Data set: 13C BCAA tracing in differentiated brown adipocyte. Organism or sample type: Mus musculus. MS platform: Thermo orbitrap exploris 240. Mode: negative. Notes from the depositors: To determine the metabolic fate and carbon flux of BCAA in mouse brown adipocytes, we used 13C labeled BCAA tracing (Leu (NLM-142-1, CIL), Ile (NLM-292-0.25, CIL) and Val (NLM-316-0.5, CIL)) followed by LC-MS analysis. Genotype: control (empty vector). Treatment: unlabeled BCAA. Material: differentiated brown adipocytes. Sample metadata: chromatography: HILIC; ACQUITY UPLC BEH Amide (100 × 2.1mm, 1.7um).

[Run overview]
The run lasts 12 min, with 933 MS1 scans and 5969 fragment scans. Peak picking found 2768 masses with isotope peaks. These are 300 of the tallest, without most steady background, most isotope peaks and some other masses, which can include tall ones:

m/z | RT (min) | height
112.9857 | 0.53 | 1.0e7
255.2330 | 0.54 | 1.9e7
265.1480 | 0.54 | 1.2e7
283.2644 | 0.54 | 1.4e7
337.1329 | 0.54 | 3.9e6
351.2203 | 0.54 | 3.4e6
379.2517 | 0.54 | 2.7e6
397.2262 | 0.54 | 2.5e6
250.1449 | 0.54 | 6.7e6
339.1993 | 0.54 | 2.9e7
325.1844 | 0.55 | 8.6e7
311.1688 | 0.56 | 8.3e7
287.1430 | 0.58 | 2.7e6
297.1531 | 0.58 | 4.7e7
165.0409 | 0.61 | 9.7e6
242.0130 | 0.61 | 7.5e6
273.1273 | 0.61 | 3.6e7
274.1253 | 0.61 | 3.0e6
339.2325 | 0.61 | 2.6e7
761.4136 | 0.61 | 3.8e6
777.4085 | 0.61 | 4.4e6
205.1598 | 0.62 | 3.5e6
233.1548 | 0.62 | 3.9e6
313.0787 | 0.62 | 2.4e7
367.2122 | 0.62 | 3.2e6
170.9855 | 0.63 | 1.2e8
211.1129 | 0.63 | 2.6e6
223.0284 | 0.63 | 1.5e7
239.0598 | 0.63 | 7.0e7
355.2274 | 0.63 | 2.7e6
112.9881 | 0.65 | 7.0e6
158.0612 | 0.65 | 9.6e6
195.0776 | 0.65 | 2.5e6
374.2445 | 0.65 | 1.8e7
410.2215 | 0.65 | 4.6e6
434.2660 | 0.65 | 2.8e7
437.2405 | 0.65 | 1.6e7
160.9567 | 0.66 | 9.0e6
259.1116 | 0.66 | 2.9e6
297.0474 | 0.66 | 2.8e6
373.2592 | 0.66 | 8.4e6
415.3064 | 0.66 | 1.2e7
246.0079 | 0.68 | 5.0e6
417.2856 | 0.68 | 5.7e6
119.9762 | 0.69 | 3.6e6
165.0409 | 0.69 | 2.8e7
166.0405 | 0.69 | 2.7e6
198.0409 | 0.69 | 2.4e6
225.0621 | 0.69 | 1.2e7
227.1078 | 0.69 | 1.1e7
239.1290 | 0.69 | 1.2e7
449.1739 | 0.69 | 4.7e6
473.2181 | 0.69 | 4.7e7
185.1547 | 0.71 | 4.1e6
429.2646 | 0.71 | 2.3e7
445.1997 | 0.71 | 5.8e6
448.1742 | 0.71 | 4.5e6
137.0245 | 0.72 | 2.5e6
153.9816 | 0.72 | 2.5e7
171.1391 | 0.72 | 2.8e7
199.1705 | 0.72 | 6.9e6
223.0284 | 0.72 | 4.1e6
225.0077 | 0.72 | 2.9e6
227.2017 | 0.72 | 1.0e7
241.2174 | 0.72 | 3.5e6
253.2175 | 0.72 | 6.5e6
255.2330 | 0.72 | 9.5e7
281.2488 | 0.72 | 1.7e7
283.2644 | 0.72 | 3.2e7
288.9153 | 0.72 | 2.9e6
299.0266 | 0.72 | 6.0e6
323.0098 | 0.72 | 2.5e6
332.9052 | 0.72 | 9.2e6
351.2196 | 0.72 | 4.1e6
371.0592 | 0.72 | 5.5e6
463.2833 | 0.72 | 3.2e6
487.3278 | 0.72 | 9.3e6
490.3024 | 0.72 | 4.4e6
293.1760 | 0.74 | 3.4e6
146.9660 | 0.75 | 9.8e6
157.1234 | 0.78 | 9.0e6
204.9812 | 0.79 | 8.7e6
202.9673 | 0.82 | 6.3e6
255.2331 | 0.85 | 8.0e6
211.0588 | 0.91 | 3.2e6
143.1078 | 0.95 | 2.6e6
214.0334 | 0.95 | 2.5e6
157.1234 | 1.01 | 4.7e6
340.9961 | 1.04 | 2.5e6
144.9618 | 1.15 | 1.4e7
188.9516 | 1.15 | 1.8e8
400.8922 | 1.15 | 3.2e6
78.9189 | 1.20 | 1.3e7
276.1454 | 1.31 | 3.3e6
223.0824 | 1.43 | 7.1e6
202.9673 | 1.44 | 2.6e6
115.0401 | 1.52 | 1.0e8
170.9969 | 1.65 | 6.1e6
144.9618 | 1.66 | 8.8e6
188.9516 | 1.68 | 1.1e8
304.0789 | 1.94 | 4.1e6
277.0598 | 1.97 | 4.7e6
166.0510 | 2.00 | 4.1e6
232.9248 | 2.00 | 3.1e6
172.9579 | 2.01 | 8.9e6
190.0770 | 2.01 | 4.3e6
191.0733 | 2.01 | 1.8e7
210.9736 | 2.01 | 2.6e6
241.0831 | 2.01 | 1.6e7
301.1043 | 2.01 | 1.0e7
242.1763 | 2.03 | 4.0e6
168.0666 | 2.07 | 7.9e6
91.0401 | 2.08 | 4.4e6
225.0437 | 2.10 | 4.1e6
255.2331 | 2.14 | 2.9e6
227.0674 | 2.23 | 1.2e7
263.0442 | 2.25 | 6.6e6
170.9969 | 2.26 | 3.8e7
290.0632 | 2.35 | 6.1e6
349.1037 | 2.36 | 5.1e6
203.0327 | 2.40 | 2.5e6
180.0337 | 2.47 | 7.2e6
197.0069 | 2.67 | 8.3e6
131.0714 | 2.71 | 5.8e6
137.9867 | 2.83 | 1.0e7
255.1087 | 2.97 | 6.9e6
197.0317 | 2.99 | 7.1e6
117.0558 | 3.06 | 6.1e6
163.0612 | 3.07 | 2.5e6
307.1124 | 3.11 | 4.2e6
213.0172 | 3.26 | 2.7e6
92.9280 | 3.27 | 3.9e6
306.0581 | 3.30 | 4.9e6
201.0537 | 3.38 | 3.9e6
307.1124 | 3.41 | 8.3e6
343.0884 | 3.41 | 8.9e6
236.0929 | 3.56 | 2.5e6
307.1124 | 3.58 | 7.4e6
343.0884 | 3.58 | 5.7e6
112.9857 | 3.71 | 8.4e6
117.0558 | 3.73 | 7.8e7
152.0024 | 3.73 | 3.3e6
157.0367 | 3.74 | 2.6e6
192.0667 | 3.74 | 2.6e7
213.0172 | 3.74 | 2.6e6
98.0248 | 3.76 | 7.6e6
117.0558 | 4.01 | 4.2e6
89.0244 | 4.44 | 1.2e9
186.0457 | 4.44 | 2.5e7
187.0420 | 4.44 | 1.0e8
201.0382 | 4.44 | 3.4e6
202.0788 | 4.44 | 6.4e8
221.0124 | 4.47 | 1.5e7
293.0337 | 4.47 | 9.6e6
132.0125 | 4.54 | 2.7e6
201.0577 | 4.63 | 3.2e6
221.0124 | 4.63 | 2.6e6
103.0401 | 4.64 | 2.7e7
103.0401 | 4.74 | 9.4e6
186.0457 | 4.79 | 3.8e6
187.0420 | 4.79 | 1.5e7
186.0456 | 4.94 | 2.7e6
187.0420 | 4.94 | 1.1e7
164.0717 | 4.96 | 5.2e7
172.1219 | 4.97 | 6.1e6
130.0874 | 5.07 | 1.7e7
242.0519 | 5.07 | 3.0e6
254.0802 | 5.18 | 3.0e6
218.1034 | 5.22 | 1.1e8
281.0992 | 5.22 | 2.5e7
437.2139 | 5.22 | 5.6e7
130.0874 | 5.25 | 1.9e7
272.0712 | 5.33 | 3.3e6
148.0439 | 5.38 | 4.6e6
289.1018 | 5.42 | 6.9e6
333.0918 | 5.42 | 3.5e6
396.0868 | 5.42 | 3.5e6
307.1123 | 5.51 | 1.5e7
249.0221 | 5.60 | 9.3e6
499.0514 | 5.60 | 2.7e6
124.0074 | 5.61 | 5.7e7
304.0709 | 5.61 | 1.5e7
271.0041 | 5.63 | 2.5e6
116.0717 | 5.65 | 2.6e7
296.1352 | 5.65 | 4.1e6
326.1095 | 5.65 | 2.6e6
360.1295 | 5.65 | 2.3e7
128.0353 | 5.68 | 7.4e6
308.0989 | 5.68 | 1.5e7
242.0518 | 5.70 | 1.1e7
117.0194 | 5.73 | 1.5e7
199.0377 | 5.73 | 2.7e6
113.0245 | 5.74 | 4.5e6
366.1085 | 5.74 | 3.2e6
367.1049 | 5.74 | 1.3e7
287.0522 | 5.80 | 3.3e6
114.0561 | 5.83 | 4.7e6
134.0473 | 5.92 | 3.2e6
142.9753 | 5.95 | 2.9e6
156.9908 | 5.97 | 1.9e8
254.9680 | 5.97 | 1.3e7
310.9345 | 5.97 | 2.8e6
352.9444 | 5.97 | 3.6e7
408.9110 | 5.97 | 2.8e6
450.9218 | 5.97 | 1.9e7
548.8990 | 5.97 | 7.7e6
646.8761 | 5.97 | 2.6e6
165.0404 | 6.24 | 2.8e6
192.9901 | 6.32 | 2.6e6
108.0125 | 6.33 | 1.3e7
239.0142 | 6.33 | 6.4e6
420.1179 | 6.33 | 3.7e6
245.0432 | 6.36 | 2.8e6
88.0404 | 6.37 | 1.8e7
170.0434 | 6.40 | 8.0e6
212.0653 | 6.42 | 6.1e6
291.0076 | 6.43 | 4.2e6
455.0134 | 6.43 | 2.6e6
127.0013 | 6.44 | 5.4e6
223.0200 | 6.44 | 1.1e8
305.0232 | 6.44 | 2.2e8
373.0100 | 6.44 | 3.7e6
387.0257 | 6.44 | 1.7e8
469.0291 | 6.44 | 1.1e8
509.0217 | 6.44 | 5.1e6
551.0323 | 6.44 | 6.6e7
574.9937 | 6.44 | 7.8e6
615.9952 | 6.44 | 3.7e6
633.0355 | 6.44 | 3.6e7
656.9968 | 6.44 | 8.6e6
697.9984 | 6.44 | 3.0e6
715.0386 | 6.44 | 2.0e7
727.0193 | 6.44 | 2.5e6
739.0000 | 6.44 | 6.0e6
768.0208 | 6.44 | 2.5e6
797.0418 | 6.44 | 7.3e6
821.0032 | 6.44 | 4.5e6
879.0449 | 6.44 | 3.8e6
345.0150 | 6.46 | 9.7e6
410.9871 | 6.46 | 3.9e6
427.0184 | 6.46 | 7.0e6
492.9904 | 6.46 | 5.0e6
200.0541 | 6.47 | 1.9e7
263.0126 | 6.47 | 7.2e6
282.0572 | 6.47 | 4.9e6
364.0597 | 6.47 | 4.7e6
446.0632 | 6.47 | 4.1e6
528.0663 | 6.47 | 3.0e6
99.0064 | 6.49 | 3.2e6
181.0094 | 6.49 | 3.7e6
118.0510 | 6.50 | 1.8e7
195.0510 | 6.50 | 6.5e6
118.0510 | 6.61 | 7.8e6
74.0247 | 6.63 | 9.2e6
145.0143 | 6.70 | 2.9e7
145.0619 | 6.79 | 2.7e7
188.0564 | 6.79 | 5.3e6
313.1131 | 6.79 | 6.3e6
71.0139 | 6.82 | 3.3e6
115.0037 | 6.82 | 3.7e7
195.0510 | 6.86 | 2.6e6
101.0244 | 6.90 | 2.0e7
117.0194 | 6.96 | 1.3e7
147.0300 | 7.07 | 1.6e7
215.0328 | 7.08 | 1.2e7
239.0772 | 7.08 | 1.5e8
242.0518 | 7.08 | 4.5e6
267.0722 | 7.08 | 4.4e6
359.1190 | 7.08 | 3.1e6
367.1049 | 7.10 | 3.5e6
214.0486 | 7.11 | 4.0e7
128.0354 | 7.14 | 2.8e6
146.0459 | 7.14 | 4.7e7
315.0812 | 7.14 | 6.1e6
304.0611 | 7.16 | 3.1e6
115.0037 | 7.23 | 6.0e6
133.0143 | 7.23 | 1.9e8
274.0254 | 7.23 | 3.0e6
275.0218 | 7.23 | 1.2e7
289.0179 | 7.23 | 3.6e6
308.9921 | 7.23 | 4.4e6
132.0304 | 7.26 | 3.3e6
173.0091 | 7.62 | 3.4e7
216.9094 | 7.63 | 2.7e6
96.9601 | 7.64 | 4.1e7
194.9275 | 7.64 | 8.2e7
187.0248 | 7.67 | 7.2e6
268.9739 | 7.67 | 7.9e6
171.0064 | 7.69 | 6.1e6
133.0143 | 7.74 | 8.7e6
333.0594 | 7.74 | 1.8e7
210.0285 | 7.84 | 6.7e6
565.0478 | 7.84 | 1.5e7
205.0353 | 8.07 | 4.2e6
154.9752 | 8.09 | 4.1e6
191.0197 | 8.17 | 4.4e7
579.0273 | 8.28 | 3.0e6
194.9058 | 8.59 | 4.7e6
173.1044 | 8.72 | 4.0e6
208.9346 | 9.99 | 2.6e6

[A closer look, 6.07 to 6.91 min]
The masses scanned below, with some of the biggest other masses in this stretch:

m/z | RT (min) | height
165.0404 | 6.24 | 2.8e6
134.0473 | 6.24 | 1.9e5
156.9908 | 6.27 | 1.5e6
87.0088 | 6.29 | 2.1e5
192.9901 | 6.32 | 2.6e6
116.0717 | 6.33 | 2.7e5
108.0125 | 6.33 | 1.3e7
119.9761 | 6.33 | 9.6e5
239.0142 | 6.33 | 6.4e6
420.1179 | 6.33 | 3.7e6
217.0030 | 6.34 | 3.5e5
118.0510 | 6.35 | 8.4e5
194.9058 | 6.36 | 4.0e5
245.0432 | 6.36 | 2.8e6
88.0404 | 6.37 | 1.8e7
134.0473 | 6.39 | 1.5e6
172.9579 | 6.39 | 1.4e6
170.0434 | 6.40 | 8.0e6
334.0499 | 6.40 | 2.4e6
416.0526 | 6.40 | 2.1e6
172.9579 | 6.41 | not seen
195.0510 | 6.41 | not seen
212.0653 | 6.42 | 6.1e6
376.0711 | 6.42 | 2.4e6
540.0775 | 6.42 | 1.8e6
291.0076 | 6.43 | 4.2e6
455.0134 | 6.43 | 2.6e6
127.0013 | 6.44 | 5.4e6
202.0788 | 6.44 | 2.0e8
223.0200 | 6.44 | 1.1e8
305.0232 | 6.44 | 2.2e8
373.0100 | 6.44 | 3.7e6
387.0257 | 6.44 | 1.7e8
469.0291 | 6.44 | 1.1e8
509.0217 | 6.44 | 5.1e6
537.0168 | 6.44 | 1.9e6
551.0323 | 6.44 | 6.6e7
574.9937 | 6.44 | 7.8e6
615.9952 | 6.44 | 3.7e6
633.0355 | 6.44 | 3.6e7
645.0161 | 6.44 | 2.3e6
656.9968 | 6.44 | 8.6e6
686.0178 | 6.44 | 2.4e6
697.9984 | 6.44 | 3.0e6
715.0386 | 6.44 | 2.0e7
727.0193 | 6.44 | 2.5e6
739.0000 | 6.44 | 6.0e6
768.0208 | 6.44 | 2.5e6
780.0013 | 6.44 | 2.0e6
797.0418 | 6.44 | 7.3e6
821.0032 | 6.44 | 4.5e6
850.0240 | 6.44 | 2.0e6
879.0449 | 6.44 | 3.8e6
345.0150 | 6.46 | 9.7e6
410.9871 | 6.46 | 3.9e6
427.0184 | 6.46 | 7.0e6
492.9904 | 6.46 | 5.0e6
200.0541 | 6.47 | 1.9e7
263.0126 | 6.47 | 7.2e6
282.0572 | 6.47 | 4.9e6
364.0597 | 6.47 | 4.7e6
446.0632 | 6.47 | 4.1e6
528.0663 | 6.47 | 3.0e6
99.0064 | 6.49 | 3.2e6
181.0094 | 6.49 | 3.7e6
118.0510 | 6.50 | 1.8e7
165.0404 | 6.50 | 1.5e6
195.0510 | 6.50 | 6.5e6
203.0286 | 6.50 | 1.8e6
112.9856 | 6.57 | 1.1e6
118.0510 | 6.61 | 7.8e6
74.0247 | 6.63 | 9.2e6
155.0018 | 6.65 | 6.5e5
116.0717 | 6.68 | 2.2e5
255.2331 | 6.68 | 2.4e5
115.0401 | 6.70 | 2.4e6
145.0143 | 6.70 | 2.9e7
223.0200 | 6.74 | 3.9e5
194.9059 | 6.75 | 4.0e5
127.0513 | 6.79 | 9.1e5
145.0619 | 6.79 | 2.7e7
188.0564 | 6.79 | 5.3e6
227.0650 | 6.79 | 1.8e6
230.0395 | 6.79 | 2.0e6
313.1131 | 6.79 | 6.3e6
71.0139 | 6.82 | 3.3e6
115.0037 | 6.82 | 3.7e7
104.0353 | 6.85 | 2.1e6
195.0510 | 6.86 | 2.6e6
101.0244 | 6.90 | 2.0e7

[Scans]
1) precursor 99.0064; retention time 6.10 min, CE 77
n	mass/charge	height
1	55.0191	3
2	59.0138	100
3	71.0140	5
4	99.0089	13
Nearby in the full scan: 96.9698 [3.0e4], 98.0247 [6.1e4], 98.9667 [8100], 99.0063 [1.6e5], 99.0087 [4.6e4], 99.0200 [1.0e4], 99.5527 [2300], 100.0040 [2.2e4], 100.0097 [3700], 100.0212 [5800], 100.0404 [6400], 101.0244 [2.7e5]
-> The ion is C4H3O3-. Confidence 0.91.

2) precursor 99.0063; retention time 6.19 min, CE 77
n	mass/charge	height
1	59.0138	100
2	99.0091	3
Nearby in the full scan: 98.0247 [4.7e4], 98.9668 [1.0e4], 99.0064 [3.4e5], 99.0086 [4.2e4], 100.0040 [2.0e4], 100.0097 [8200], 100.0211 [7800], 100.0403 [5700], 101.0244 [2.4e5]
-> The ion is C4H3O3-. Confidence 0.91.

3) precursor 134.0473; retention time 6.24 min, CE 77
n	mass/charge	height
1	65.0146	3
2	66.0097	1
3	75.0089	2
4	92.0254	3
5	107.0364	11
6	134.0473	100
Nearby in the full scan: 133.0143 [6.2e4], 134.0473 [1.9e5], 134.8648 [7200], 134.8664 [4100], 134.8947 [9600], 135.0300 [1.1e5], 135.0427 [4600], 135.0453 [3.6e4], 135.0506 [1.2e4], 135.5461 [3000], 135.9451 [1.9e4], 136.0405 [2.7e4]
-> The ion is C5H4N5-. Confidence 1.00.

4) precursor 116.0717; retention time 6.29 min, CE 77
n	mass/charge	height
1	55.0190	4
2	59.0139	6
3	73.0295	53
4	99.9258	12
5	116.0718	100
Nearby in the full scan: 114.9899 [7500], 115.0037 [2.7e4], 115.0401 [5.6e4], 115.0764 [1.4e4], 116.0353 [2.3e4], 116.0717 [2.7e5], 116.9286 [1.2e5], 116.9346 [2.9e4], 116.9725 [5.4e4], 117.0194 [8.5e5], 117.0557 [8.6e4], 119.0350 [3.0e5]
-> Likely formula C5H11NO2 ([M-H]-, ion C5H10NO2-). Confidence 0.95. Likely class: Carboxylic acids and derivatives.
Candidates for C5H11NO2 [M-H]-, with the chance of each: VALINE, CC(C)C(N)C(=O)O, p=0.10; other, p=0.90

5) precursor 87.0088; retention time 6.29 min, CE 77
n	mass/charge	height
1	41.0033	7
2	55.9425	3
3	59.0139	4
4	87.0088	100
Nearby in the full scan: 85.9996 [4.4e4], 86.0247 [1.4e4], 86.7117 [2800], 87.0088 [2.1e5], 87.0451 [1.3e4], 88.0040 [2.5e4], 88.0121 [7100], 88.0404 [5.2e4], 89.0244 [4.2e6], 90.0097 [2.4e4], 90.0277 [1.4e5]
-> Peaks explained: 59.0139 C2H3O2-, 41.0033 C2HO-. The ion is C3H3O3-. Confidence 1.00.

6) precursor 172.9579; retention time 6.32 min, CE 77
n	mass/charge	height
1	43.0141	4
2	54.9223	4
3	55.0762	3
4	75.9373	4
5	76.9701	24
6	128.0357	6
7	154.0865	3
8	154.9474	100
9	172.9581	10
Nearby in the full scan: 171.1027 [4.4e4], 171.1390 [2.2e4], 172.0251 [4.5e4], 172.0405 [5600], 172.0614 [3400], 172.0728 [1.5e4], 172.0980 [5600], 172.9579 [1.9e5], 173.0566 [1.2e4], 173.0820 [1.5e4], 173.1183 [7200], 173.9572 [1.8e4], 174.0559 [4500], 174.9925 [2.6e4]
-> Reads as inorganic or metal-containing ion. Confidence 0.80.

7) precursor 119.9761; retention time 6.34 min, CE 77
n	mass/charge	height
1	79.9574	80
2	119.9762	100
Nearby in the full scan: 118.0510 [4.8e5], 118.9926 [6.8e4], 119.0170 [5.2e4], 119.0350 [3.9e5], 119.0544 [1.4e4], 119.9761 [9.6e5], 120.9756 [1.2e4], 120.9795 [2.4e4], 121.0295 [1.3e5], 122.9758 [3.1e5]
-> [M-H]- of C2H3NO3S; best candidate, uncertain: cyanomethanesulfonic acid, N#CCS(=O)(=O)O. Confidence 0.53.
Candidates for C2H3NO3S [M-H]-, with the chance of each: cyanomethanesulfonic acid, N#CCS(=O)(=O)O, p=0.53; 1H-azirine-2-sulfonic acid, O=S(=O)(O)C1=CN1, p=0.04; N-(oxomethylidene)methanesulfonamide, CS(=O)(=O)N=C=O, p=0.03; methyl azanylidynemethanesulfonate, COS(=O)(=O)C#N, p=0.03; other, p=0.37

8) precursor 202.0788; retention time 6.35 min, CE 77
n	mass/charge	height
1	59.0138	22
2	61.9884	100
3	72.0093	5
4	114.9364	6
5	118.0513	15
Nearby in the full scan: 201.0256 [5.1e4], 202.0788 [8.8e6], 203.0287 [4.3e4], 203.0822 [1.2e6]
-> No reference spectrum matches. Formula: undetermined.

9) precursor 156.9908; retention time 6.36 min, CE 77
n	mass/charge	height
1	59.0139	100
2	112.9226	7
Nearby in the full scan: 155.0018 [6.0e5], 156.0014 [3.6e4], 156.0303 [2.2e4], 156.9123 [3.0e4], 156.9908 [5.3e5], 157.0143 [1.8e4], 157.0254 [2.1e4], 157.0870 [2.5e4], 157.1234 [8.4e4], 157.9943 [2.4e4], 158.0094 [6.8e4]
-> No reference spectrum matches. Formula: undetermined. Neutral losses: H3PO4 to 59.0139. By mass alone: 59.0139 C2H3O2-.

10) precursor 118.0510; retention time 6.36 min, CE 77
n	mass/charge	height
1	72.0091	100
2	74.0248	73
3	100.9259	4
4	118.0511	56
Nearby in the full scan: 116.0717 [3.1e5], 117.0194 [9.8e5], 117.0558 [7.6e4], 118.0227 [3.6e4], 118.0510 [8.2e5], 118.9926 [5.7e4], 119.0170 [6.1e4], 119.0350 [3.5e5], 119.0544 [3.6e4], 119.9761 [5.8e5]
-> [M-H]- of C4H9NO3, probably threonine, CC(O)C(N)C(=O)O. Confidence 0.85.
Candidates for C4H9NO3 [M-H]-, with the chance of each: threonine, CC(O)C(N)C(=O)O, p=0.85; 2,3-dihydroxybutanamide, CC(O)C(O)C(N)=O, p=0.06; other, p=0.09

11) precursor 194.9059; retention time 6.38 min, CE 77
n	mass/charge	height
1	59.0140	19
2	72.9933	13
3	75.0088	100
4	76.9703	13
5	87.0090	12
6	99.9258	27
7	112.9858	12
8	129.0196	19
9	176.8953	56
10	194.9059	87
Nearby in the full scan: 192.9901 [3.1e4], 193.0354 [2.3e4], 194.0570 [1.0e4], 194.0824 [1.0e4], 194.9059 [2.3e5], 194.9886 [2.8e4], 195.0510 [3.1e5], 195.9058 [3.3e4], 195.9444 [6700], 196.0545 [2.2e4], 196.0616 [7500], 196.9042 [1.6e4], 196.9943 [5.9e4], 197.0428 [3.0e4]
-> Reads as inorganic or metal-containing ion. A better scan would help confirm this. Confidence 0.78. The spectrum may be mixed.

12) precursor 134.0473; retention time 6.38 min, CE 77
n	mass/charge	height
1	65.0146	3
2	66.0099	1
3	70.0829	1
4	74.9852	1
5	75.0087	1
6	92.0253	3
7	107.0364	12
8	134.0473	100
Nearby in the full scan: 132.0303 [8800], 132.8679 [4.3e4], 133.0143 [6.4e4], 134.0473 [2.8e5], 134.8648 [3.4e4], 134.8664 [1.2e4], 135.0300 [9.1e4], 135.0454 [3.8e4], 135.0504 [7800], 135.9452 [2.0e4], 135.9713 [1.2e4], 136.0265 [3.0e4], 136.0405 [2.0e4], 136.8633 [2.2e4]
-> Fragments: 107.0364 C4H3N4-, 92.0253 C4H2N3-, 65.0146 C3HN2-. The ion is C5H4N5-. Confidence 1.00.

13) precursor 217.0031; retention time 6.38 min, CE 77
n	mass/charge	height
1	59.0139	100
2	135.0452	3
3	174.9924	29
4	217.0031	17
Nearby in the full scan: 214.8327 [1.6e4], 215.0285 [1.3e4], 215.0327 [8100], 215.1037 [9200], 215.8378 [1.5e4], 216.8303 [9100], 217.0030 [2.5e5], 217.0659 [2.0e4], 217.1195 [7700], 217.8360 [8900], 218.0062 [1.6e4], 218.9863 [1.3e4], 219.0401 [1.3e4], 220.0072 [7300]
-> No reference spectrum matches. Formula: undetermined. Neutral losses: C2H2O to 174.9924. By mass alone: 59.0139 C2H3O2-.

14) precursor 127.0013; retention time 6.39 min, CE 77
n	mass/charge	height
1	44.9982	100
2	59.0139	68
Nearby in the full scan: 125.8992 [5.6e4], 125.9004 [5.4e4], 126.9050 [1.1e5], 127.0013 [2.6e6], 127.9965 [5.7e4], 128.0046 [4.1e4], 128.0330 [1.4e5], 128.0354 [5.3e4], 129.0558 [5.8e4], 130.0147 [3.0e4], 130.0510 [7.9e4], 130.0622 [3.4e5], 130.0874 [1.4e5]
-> Probably not a sample metabolite as such: salt cluster ion, C3H4O4Na-. Confidence 0.97.

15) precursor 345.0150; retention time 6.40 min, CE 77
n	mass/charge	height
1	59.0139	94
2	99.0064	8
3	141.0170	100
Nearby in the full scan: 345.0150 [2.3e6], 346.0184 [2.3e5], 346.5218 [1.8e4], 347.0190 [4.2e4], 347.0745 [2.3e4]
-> Probably not a sample metabolite as such: salt cluster ion, C8H13O9Na4-. Confidence 0.91.

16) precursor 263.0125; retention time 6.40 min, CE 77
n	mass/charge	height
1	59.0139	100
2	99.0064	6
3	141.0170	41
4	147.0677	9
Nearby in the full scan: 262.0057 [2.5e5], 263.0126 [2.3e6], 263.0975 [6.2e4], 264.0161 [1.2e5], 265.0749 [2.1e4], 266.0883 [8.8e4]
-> Probably not a sample metabolite as such: salt cluster ion, C6H10O7Na3-. Confidence 0.97.

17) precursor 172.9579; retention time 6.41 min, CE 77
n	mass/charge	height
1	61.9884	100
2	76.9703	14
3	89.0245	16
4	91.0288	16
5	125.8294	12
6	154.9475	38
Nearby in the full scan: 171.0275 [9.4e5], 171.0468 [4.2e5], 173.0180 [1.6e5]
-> Reads as inorganic or metal-containing ion. A better scan would help confirm this. Confidence 0.78.

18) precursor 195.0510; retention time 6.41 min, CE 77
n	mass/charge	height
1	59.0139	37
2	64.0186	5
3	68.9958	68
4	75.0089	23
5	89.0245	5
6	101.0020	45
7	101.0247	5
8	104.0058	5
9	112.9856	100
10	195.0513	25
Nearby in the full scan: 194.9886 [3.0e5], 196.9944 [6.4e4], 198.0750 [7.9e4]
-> Fragment formulas: 101.0247 C4H5O3-, 89.0245 C3H5O3-, 75.0089 C2H3O3-, 59.0139 C2H3O2-. The ion is C6H11O7-. Some main peaks are unassigned, so the spectrum may be mixed.

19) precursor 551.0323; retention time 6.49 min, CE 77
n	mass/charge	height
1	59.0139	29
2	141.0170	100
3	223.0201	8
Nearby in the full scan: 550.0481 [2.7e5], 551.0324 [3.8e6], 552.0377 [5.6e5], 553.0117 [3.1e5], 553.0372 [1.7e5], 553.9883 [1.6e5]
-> Probably not a sample metabolite as such: salt cluster ion, C14H21O14Na6-. Confidence 0.94.

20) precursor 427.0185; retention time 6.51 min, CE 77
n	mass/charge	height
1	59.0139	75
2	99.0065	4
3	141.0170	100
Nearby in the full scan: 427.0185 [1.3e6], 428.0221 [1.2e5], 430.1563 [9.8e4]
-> Probably not a sample metabolite as such: salt cluster ion, C10H16O11Na5-. Confidence 0.88.

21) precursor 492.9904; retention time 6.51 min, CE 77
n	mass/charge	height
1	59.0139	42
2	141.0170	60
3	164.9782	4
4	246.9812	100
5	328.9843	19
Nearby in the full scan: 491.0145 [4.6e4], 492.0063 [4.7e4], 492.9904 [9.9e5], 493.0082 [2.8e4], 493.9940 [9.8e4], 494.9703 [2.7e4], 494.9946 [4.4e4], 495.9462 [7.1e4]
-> Reads as inorganic or metal-containing ion. Confidence 0.80.

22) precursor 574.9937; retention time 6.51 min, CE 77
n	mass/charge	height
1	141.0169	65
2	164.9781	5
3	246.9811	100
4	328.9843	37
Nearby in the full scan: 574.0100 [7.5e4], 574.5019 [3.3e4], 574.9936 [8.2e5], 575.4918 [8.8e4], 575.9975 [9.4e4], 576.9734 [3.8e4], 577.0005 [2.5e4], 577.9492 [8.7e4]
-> Reads as inorganic or metal-containing ion. Confidence 0.80.

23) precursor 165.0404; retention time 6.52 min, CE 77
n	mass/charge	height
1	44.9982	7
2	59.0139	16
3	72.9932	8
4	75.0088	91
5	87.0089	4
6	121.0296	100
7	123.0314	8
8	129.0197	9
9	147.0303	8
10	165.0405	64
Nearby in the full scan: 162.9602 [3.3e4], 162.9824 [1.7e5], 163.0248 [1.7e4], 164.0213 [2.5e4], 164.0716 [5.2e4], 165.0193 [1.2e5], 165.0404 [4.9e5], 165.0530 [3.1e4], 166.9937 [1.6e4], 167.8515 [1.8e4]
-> Peaks explained: 147.0303 C5H7O5-, 129.0197 C5H5O4-, 75.0088 C2H3O3-, 72.9932 C2HO3-, 59.0139 C2H3O2-, 44.9982 CHO2-. The ion is C5H9O6-. Confidence 1.00. Likely class: Organooxygen compounds.

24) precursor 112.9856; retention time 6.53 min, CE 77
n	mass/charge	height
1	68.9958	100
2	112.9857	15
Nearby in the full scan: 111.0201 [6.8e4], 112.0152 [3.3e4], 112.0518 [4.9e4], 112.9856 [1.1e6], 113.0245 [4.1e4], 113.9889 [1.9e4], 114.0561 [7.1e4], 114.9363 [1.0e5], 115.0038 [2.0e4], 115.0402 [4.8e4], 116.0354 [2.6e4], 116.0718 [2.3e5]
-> [M-H]- of C2HF3O2, probably Trifluoroacetic acid, O=C(O)C(F)(F)F. Confidence 0.82. Likely class: Carboxylic acids and derivatives.
Candidates for C2HF3O2 [M-H]-, with the chance of each: Trifluoroacetic acid, O=C(O)C(F)(F)F, p=0.82; other, p=0.18

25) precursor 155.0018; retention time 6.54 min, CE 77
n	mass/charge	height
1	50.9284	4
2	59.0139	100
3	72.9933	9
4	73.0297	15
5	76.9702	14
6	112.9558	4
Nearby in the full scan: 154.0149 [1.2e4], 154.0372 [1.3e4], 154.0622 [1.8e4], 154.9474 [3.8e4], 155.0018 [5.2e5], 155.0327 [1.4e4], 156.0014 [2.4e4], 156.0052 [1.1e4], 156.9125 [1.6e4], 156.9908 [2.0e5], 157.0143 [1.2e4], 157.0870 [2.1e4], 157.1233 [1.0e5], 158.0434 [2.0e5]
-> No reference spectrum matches. Formula candidates: C3H7O5S- 0.85. The first would be C3H8O5S as [M-H]-. By mass alone: 73.0297 C3H5O2-, 59.0139 C2H3O2-.

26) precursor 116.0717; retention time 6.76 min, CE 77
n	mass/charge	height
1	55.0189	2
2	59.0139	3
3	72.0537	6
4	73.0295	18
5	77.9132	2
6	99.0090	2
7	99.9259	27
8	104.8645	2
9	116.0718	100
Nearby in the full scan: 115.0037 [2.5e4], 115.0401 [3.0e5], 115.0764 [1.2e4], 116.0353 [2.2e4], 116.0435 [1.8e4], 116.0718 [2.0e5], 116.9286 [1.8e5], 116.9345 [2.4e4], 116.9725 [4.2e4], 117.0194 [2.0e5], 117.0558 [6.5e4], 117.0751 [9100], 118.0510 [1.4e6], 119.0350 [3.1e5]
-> Likely formula C5H11NO2 ([M-H]-, ion C5H10NO2-).

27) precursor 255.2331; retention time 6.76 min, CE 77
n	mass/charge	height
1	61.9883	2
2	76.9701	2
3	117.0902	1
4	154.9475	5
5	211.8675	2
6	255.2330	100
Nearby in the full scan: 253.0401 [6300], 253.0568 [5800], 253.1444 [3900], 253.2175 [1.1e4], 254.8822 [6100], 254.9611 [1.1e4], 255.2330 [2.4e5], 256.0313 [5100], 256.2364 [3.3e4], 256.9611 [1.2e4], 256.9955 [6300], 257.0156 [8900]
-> Tentative composition C16H31O2-.

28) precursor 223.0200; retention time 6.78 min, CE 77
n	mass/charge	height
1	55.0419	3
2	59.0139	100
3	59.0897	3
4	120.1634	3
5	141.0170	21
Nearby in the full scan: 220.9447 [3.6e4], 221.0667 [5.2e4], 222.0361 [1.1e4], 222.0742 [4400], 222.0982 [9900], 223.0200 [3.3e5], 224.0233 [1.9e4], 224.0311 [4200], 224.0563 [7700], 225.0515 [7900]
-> Probably not a sample metabolite as such: salt cluster ion, C6H9O6Na2-. Confidence 0.97.

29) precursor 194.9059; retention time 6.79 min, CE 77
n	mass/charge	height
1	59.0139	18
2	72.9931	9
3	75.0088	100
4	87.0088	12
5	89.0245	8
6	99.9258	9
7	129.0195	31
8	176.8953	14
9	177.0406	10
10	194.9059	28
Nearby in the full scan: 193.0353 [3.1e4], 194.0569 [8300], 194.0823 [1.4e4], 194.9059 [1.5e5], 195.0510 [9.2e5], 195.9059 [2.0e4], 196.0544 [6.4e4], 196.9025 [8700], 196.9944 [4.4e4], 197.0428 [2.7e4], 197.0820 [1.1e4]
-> Reads as inorganic or metal-containing ion. A better scan would help confirm this. Confidence 0.78. The spectrum may be mixed.

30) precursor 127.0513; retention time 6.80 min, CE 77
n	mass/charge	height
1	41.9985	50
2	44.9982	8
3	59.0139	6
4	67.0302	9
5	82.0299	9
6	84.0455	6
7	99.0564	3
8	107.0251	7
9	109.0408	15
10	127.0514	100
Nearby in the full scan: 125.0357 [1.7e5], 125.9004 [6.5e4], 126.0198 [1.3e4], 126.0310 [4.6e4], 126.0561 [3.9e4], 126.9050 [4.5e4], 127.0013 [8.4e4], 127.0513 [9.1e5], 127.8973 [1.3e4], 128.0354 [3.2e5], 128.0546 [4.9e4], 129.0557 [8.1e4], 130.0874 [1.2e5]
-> Peaks explained: 109.0408 C5H5N2O-, 82.0299 C4H4NO-, 67.0302 C3H3N2-, 59.0139 C2H3O2-, 44.9982 CHO2-, 41.9985 CNO-. The ion is C5H7N2O2-. Confidence 0.99.

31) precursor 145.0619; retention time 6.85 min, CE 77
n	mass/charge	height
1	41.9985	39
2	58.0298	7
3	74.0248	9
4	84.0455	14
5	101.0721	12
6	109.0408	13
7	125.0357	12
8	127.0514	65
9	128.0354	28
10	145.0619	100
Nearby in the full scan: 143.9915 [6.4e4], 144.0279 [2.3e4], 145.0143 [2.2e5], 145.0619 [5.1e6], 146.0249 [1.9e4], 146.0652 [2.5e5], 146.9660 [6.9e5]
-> Fragments: 128.0354 C5H6NO3-, 127.0514 C5H7N2O2-, 109.0408 C5H5N2O-, 101.0721 C4H9N2O-, 84.0455 C4H6NO-, 74.0248 C2H4NO2-. [M-H]- of Glutamine (C5H10N2O3); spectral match. N=C(O)CCC(N)C(=O)O Could also be Ala-gly (CC(N)C(=O)NCC(=O)O). Compound class: Organic acids and derivatives / Carboxylic acids and derivatives.

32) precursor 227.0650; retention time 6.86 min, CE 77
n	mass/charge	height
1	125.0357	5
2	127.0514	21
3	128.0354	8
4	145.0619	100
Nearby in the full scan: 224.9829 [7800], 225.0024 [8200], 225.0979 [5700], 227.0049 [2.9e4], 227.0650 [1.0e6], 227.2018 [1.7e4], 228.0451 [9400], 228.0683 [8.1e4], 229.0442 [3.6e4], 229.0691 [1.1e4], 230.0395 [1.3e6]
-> Comes out with scan 31, and together they fit one molecule, C5H10N2O3, as [M-H]- there and [M-H+CH3COONa]- here. From this scan alone: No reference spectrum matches. Formula: undetermined. By mass alone: 145.0619 C5H9N2O3-, 128.0354 C5H6NO3-, 127.0514 C5H7N2O2-.

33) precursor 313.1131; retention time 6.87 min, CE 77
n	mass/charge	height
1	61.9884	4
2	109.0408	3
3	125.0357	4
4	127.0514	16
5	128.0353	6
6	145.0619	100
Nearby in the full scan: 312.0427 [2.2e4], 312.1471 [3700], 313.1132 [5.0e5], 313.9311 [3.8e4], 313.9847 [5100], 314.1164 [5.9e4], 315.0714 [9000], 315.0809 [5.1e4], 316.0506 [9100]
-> Appears at about the same time as scan 31, and together they fit one molecule, C5H10N2O3, as [M-H]- there and [2M+Na-2H]- here. So this ion is probably C10H18N4NaO6-.

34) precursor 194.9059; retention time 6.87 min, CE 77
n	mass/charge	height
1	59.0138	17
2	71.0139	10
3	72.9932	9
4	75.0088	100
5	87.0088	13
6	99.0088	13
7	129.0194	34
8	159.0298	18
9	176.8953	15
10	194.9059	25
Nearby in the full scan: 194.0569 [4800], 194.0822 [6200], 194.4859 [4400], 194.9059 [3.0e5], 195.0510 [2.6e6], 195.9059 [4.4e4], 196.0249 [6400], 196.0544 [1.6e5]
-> Reads as inorganic or metal-containing ion. A better scan would help confirm this. Confidence 0.78. The spectrum may be mixed.

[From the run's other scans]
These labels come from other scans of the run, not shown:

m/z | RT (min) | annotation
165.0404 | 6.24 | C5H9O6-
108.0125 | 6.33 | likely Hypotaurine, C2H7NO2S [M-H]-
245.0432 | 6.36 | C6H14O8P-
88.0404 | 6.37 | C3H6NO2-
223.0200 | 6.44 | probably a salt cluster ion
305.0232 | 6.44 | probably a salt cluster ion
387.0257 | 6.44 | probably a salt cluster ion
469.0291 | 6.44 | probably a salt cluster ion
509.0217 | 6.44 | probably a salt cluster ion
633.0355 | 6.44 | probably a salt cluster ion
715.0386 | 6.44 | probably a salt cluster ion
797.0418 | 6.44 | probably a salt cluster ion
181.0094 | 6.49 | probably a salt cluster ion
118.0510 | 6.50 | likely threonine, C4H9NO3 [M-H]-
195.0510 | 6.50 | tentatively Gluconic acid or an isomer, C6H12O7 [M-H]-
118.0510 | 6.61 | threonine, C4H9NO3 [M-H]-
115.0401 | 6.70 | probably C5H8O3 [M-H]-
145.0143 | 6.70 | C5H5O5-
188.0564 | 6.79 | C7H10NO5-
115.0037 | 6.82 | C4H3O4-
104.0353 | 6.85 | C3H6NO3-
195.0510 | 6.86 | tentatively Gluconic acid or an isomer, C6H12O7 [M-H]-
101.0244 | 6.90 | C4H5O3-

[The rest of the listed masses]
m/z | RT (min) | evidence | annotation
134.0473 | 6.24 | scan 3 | C5H4N5-
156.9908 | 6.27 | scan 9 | not assigned
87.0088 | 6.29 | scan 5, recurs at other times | C3H3O3- (perhaps background, or a peak's tail)
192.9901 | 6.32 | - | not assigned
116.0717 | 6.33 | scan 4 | probably C5H11NO2 [M-H]-
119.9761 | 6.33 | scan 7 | tentatively cyanomethanesulfonic acid, C2H3NO3S [M-H]-
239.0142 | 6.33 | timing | probably [2M+Na-2H]- of the molecule that gives 108.0125 (likely Hypotaurine)
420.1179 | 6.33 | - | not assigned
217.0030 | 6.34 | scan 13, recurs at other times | not assigned (perhaps background, or a peak's tail)
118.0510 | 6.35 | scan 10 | likely threonine, C4H9NO3 [M-H]-
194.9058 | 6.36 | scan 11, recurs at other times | probably an inorganic or metal-containing ion (perhaps background, or a peak's tail)
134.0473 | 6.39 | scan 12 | C5H4N5-
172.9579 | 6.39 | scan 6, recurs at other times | probably an inorganic or metal-containing ion (perhaps background, or a peak's tail)
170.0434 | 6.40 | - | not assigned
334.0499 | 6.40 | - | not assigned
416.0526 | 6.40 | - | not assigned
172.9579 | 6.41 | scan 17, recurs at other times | probably an inorganic or metal-containing ion (not in the survey scan, so doubtful) (perhaps background, or a peak's tail)
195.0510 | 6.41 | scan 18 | probably C6H11O7- (the spectrum may be mixed) (not in the survey scan, so doubtful)
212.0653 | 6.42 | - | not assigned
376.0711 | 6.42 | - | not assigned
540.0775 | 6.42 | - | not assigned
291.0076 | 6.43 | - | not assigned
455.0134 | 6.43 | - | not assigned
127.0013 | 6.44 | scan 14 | probably a salt cluster ion
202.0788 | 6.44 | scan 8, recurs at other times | not assigned (perhaps background, or a peak's tail)
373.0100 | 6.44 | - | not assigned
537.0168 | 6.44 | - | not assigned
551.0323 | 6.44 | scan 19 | probably a salt cluster ion
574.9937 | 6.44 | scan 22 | probably an inorganic or metal-containing ion
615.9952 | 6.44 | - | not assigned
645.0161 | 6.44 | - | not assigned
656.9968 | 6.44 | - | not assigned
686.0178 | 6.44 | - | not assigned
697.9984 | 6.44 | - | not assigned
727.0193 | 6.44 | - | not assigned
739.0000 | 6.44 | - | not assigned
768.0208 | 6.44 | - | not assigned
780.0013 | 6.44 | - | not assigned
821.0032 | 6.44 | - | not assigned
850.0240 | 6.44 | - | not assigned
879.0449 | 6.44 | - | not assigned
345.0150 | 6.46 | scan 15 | probably a salt cluster ion
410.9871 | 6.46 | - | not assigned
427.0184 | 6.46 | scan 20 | probably a salt cluster ion
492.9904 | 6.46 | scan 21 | probably an inorganic or metal-containing ion
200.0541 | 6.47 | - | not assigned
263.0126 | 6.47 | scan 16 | probably a salt cluster ion
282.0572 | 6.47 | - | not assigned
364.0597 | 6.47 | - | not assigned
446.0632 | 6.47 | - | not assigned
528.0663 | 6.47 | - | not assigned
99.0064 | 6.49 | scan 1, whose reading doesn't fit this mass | not assigned
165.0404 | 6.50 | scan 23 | C5H9O6-
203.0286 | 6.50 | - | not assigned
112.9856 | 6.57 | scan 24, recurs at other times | likely Trifluoroacetic acid, C2HF3O2 [M-H]-, usually a lab contaminant (perhaps background, or a peak's tail)
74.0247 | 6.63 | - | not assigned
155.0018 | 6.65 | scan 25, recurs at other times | not assigned (perhaps background, or a peak's tail)
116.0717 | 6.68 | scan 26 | probably C5H11NO2 [M-H]-
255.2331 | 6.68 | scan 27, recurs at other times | tentatively C16H31O2- (perhaps background, or a peak's tail)
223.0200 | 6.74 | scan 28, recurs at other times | probably a salt cluster ion (perhaps background, or a peak's tail)
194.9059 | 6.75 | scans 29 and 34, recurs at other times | probably an inorganic or metal-containing ion (perhaps background, or a peak's tail)
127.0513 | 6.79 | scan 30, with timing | probably [M-H-H2O]- of the molecule that gives 145.0619 (putatively Glutamine or an isomer)
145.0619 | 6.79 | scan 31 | putatively Glutamine or an isomer, C5H10N2O3 [M-H]-
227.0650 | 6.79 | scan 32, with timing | probably [M-H+CH3COONa]- of the molecule that gives 145.0619 (putatively Glutamine or an isomer)
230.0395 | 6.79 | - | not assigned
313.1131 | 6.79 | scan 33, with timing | probably [2M+Na-2H]- of the molecule that gives 145.0619 (putatively Glutamine or an isomer)
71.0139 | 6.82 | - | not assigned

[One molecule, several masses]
- At 6.33 min, 2 masses probably come from one molecule, likely Hypotaurine (C2H7NO2S): 108.0125 [M-H]- and 239.0142 [2M+Na-2H]-.
- At 6.79 min, 4 masses probably come from one molecule, putatively Glutamine or an isomer (C5H10N2O3): 145.0619 [M-H]-, 227.0650 [M-H+CH3COONa]-, 127.0513 [M-H-H2O]- and 313.1131 [2M+Na-2H]-.